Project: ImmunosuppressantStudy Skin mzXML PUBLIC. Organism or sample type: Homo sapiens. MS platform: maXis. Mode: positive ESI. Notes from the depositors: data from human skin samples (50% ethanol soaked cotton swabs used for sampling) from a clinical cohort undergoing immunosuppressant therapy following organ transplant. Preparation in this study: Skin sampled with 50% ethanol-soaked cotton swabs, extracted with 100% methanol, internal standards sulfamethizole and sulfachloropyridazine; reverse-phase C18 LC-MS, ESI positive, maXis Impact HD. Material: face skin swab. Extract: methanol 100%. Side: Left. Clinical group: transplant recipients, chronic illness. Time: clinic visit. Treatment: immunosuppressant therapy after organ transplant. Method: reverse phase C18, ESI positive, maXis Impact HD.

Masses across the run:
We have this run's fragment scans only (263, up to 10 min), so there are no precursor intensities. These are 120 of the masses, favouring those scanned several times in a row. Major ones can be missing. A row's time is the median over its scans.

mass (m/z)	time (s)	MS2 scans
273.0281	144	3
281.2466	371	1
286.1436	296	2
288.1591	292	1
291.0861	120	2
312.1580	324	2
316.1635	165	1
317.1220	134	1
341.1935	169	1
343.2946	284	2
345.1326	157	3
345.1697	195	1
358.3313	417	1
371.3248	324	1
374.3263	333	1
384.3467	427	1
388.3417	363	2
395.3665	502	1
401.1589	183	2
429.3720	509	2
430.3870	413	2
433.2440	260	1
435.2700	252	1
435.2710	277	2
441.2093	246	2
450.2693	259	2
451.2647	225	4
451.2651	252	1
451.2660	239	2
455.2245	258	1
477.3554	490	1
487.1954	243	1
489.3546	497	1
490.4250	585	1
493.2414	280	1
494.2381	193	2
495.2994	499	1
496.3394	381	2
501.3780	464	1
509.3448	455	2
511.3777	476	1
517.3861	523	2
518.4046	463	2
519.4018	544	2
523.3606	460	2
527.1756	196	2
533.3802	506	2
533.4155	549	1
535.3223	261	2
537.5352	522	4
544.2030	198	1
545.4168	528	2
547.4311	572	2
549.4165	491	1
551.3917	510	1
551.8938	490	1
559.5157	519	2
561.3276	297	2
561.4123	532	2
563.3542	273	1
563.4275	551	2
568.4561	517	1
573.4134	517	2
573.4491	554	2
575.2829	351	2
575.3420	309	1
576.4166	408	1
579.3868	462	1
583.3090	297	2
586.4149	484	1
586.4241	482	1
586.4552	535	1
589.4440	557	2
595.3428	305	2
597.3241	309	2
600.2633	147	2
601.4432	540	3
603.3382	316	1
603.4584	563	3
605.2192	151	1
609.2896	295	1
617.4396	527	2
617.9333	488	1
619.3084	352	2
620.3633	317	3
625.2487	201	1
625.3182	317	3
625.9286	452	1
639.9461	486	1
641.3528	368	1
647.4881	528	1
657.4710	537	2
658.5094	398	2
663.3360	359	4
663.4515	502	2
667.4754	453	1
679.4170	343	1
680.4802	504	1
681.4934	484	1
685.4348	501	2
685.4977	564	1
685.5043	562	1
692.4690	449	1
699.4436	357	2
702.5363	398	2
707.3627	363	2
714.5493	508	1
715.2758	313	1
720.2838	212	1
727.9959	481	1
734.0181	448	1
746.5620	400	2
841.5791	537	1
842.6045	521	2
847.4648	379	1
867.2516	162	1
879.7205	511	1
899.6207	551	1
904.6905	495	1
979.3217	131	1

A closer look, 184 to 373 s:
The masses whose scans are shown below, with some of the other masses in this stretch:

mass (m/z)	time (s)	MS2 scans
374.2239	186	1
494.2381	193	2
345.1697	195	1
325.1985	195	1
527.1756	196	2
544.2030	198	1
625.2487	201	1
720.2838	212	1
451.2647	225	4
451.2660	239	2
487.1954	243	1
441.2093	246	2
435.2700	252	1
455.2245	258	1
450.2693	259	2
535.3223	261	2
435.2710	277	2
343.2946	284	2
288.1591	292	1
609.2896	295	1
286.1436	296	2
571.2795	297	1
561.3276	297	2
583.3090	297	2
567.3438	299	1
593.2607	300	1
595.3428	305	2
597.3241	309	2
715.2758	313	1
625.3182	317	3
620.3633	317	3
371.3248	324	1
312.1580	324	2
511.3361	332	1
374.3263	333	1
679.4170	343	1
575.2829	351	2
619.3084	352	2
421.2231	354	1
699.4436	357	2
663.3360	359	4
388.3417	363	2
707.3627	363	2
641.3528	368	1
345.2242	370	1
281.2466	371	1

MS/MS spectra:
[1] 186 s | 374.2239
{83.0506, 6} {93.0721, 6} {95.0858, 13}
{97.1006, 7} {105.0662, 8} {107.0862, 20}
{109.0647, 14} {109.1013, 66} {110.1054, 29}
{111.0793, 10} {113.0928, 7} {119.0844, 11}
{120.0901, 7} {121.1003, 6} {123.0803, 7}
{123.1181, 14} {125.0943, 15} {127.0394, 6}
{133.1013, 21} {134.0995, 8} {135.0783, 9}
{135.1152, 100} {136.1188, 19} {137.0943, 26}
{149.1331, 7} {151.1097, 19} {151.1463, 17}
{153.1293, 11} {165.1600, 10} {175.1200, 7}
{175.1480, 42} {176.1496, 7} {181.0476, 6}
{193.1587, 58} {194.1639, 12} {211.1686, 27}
Fragments with one fitting formula: 149.1331 C11H17+, 133.1013 C10H13+, 127.0394 C6H7O3+, 109.1013 C8H13+, 107.0862 C8H11+, 97.1006 C7H13+, 95.0858 C7H11+.

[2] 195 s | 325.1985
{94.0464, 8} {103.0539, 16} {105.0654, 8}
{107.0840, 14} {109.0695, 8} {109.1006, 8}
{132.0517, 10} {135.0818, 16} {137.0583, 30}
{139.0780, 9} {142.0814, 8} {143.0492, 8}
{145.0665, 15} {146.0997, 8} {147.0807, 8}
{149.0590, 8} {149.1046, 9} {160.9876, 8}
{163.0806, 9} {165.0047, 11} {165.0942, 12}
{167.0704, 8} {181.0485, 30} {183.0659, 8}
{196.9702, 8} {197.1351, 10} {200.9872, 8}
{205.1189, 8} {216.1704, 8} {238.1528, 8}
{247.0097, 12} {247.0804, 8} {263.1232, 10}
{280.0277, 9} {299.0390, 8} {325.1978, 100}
Fragments with one fitting formula: 109.1006 C8H13+, 105.0654 C3H9N2O2+, 103.0539 C8H7+.

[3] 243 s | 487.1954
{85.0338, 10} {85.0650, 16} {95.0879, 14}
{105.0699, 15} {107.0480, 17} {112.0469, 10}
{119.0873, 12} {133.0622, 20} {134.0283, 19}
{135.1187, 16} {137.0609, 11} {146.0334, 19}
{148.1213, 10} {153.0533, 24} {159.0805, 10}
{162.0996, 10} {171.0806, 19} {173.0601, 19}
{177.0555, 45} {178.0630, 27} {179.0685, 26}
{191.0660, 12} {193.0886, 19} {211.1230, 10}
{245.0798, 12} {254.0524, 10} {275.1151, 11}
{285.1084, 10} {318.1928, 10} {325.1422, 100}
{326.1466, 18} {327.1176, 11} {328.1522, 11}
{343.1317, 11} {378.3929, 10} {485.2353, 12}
Tentative composition C26H31O9+.

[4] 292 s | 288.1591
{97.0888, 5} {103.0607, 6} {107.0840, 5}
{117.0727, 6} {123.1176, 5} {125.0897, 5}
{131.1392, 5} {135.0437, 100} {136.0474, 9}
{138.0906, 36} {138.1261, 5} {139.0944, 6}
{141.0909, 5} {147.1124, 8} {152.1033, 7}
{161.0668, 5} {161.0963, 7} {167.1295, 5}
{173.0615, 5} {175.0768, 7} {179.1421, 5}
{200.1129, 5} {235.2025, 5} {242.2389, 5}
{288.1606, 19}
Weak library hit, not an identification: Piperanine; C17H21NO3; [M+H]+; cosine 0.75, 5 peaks.

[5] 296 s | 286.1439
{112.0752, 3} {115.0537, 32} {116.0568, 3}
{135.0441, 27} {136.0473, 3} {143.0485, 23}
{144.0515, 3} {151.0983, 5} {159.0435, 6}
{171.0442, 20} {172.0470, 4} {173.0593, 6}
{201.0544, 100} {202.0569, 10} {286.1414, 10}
Putatively Piperine (C17H19NO3, [M+H]+): O=C(C=CC=Cc1ccc2c(c1)OCO2)N1CCCCC1. Compound class: Alkaloids and derivatives.
Fragment ions: m/z 112.0752 C6H10NO+ from *C(=O)N1CCCCC1 | m/z 115.0537 C9H7+ | m/z 135.0441 C8H7O2+ | m/z 143.0485 C10H7O+ | m/z 159.0435 C10H7O2+ | m/z 171.0442 C11H7O2+ | m/z 173.0593 C11H9O2+ from *C=CC=Cc1ccc2c(c1)OCO2 | m/z 201.0544 C12H9O3+ from *C(=O)C=CC=Cc1ccc2c(c1)OCO2 | m/z 286.1414 C17H20NO3+ (precursor)

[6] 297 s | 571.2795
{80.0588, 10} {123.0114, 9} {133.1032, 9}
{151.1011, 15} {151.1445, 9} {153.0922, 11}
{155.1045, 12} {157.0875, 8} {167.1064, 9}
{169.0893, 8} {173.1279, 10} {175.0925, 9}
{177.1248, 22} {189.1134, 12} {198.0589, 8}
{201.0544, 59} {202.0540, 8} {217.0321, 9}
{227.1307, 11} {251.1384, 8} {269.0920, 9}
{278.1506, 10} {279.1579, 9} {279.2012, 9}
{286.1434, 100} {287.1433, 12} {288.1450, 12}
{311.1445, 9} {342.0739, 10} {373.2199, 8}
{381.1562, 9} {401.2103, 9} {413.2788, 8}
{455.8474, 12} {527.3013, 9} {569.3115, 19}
Elutes with scan 5, and the two masses fit one molecule, C17H19NO3, as [M+H]+ there and [2M+H]+ here. Likely Piperine, O=C(C=CC=Cc1ccc2c(c1)OCO2)N1CCCCC1 (C17H19NO3, [2M+H]+). This ion alone may not settle the call. Estimated probability 0.75.
Fragment ions: m/z 167.1064 C10H15O2+ | m/z 173.1279 C8H17N2O2+ | m/z 189.1134 C9H17O4+ | m/z 201.0544 C12H9O3+ from *C(=O)C=CC=Cc1ccc2c(c1)OCO2 | m/z 227.1307 C15H17NO+• | m/z 251.1384 C13H19N2O3+ | m/z 269.0920 C15H13N2O3+ | m/z 278.1506 C16H22O4+• | m/z 279.1579 C16H23O4+ | m/z 286.1434 C17H20NO3+ | m/z 287.1433 C21H19O+ | m/z 311.1445 C23H19O+ | m/z 401.2103 C27H29O3+

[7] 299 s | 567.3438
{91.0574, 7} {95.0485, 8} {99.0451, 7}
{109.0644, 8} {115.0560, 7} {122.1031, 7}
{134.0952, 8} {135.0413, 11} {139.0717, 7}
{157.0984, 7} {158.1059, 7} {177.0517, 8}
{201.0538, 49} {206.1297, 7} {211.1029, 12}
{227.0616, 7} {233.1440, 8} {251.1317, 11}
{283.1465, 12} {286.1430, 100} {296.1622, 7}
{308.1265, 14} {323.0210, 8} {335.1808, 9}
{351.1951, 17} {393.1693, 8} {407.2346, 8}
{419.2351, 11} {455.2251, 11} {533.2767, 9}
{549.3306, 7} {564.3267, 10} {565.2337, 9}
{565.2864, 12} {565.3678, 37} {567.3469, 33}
Fragments with one fitting formula: 99.0451 C5H7O2+.

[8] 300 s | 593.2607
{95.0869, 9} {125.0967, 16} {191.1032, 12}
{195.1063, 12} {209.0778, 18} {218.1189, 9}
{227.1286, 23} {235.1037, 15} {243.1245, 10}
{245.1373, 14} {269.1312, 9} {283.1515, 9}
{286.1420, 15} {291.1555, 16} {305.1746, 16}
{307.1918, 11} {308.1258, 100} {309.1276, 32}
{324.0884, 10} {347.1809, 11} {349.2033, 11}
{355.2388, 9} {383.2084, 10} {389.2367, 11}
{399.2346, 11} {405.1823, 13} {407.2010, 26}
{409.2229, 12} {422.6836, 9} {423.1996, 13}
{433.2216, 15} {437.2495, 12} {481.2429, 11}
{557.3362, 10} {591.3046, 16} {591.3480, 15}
Appears at about the same time as scan 5, and the two masses fit one molecule, C17H19NO3, as [M+H]+ there and [2M+Na]+ here. Likely Piperine, O=C(C=CC=Cc1ccc2c(c1)OCO2)N1CCCCC1 (C17H19NO3, [2M+Na]+). Estimated probability 0.86. Class: Benzodioxoles. This ion alone may not settle the call.
Fragment ions: m/z 125.0967 C8H13O+ | m/z 218.1189 C13H16NO2+ | m/z 227.1286 C12H19O4+ | m/z 283.1515 C13H24NaO5+ | m/z 305.1746 C18H25O4+ | m/z 307.1918 C18H27O4+ | m/z 308.1258 C17H19NNaO3+ | m/z 324.0884 C18H14NO5+ | m/z 383.2084 C24H28N2NaO+ | m/z 389.2367 C26H31NO2+• | m/z 399.2346 C28H31O2+ | m/z 407.2010 C29H27O2+ | m/z 433.2216 C25H32NNaO4+• | m/z 437.2495 C31H33O2+

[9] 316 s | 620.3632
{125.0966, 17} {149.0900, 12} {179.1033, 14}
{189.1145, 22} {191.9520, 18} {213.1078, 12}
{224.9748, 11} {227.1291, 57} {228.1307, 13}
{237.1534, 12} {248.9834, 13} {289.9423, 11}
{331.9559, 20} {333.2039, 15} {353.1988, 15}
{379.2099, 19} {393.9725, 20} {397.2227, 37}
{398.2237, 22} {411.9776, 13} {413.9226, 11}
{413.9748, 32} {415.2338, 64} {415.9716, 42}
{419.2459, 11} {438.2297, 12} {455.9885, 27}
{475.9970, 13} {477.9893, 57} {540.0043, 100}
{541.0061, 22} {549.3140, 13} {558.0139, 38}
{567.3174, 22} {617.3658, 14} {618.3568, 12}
The ion is C30H54NO12+. Much of the strong signal is not assigned to this ion.

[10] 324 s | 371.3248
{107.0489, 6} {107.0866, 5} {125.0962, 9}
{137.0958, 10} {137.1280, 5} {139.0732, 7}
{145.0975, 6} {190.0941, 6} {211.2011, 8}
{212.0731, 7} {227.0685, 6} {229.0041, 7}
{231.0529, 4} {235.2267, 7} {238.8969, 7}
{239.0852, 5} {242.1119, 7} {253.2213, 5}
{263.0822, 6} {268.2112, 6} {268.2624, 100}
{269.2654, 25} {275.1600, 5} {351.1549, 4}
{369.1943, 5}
The ion is C21H43N2O3+. This scan alone may not settle the call. Estimated probability 0.91.
Fragment ions: m/z 107.0489 C7H7O+ | m/z 107.0866 C8H11+ | m/z 125.0962 C8H13O+ | m/z 137.0958 C9H13O+ | m/z 145.0975 C6H13N2O2+ | m/z 268.2624 C17H34NO+

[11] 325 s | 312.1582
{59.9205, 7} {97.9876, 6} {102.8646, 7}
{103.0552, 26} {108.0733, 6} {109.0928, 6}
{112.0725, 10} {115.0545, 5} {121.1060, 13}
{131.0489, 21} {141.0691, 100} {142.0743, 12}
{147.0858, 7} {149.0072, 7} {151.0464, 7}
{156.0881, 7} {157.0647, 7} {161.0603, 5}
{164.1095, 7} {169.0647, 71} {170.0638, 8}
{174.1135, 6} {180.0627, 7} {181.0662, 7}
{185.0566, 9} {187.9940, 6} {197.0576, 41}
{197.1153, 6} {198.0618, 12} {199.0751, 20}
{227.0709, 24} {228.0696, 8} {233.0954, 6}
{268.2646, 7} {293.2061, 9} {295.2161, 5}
The ion is C19H22NO3+. This scan alone may not settle the call. Estimated probability 0.91.
Fragment ions: m/z 97.9876 C3NO3+ | m/z 103.0552 C8H7+ | m/z 115.0545 C9H7+ | m/z 131.0489 C9H7O+ | m/z 141.0691 C11H9+ | m/z 157.0647 C11H9O+ | m/z 161.0603 C10H9O2+ | m/z 169.0647 C12H9O+ | m/z 174.1135 C8H16NO3+ | m/z 199.0751 C13H11O2+ | m/z 227.0709 C14H11O3+ (C5H11N lost) | m/z 233.0954 C17H13O+

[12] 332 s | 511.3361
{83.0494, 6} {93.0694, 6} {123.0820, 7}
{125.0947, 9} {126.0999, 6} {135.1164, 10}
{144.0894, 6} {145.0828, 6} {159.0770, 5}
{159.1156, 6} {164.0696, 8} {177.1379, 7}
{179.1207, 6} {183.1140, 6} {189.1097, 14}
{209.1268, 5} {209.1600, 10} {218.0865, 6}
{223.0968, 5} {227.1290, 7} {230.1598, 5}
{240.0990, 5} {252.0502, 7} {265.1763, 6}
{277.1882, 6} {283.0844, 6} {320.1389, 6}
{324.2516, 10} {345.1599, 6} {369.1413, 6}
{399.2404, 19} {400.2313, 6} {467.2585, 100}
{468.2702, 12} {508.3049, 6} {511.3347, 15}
Fragments with one fitting formula: 135.1164 C10H15+, 93.0694 C7H9+.

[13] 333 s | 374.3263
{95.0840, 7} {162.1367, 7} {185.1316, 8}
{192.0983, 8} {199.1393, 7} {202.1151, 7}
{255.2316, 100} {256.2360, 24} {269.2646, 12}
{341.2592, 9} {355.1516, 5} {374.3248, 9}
Tentative composition C21H44NO4+. This scan alone may not settle the call. Estimated probability 0.79.
Fragment ions: m/z 185.1316 C14H17+ | m/z 255.2316 C16H31O2+ | m/z 374.3248 C21H44NO4+ (precursor)

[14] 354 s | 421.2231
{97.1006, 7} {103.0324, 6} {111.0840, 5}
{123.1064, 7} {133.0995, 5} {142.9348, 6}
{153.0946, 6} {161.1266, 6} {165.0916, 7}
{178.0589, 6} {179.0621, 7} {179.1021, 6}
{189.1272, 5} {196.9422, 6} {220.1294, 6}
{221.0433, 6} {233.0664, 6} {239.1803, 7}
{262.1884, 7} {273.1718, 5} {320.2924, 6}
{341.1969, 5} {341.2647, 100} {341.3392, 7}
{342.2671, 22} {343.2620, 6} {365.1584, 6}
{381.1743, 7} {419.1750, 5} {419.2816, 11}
[M+Na]+ of C18H38O7S; a weak lead is 2-[2-(2-dodecoxyethoxy)ethoxy]ethyl hydrogen sulfate, CCCCCCCCCCCCOCCOCCOCCOS(=O)(=O)O or something close to it. Estimated probability 0.61. Class: Organic sulfuric acids and derivatives. This scan alone may not settle the call.
Fragment ions: m/z 97.1006 C7H13+ | m/z 165.0916 C10H13O2+ | m/z 189.1272 C13H17O+ | m/z 239.1803 C13H28NaS+ | m/z 341.2647 C18H38NaO4+ (SO3 lost) | m/z 365.1584 C14H30NaO7S+ (C4H8 lost)

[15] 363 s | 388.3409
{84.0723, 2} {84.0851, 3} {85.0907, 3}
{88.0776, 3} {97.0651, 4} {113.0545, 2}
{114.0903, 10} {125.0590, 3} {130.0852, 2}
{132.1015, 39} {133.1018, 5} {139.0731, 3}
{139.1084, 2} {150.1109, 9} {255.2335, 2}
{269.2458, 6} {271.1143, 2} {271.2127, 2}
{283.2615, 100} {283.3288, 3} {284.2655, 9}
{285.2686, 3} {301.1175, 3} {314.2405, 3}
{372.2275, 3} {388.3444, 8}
C22H46NO4+; most likely C22H45NO4 as [M+H]+. No structure assigned. Estimated probability 0.87. Class: Fatty Acyls. This scan alone may not settle the call.
Possible structures for C22H45NO4 [M+H]+ (probability): 2-[bis(2-hydroxyethyl)amino]ethyl hexadecanoate, CCCCCCCCCCCCCCCC(=O)OCCN(CCO)CCO (39%) | something else (61%)
Fragment ions: m/z 132.1015 C6H14NO2+ | m/z 133.1018 C10H13+ | m/z 283.2615 C18H35O2+ | m/z 388.3444 C22H46NO4+ (precursor)

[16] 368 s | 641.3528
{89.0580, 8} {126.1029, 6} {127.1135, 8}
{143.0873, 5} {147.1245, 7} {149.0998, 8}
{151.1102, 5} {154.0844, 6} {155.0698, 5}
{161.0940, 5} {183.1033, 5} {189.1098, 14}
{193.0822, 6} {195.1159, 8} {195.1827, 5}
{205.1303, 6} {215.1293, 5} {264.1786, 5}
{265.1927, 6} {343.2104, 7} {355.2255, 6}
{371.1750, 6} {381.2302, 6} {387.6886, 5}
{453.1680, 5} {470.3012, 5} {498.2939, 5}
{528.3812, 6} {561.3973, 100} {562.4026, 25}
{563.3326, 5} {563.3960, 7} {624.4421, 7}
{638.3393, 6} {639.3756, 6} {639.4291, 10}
Losses from the precursor: SO3 to 561.3973. Fragments with one fitting formula: 147.1245 C5H15N4O+.

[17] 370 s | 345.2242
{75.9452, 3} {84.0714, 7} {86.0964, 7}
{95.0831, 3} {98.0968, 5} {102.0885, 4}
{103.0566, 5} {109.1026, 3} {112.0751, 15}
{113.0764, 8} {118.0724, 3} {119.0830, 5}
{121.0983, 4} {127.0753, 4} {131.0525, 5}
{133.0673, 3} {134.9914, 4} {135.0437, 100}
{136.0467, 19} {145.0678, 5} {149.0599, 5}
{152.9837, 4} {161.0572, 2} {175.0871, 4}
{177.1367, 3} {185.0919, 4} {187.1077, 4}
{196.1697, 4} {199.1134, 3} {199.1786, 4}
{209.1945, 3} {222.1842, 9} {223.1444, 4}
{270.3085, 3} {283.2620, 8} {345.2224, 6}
Fragments with one fitting formula: 98.0968 C6H12N+, 86.0964 C5H12N+.

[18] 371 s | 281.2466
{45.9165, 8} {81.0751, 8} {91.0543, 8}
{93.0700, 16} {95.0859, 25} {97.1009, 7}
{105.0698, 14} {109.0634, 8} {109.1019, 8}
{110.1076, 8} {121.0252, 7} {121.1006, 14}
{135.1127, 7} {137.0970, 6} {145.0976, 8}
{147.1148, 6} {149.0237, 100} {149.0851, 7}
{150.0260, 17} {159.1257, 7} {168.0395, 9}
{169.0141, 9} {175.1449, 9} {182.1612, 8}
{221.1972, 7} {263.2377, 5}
Tentative composition C18H33O2+. Much of the strong signal is not assigned to this ion.

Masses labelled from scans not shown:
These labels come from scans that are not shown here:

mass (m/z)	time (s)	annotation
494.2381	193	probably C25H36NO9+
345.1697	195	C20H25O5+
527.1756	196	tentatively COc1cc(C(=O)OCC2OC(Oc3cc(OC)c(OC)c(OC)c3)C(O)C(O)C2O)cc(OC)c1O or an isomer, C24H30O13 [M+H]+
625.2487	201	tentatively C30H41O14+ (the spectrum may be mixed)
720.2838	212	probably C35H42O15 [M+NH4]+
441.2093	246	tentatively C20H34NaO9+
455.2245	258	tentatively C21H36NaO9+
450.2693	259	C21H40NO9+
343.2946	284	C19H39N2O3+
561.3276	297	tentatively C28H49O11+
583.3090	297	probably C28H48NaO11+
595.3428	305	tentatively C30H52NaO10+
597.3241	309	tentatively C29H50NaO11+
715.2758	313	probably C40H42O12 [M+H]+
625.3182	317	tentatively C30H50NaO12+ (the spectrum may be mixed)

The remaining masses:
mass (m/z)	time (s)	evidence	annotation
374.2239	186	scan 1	no label
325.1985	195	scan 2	no label
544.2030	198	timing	probably [M+NH4]+ of the molecule that gives 527.1756 (C24H30O13)
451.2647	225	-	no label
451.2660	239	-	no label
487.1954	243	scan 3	tentatively C26H31O9+
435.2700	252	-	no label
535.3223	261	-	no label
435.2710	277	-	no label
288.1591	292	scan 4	no label
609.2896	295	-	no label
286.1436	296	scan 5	putatively Piperine, C17H19NO3 [M+H]+
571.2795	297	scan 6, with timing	probably [2M+H]+ of the molecule that gives 286.1436 (putatively Piperine)
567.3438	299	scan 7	no label
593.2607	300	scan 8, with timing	probably [2M+Na]+ of the molecule that gives 286.1436 (putatively Piperine)
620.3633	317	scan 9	probably C30H54NO12+ (the spectrum may be mixed)
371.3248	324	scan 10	probably C21H43N2O3+
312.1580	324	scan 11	probably C19H22NO3+
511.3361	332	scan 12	no label
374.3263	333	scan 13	tentatively C21H44NO4+
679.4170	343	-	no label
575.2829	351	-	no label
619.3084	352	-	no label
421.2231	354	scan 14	tentatively 2-[2-(2-dodecoxyethoxy)ethoxy]ethyl hydrogen sulfate or an isomer, C18H38O7S [M+Na]+, usually a lab contaminant
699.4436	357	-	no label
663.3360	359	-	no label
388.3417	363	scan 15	probably C22H45NO4 [M+H]+
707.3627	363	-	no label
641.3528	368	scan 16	no label
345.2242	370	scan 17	no label
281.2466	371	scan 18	tentatively C18H33O2+ (the spectrum may be mixed)

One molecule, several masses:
- At 196 s, 2 masses probably come from one molecule, tentatively COc1cc(C(=O)OCC2OC(Oc3cc(OC)c(OC)c(OC)c3)C(O)C(O)C2O)cc(OC)c1O or an isomer (C24H30O13): 527.1756 [M+H]+ and 544.2030 [M+NH4]+.
- At 296 s, 3 masses probably come from one molecule, putatively Piperine (C17H19NO3): 286.1436 [M+H]+, 571.2795 [2M+H]+ and 593.2607 [2M+Na]+.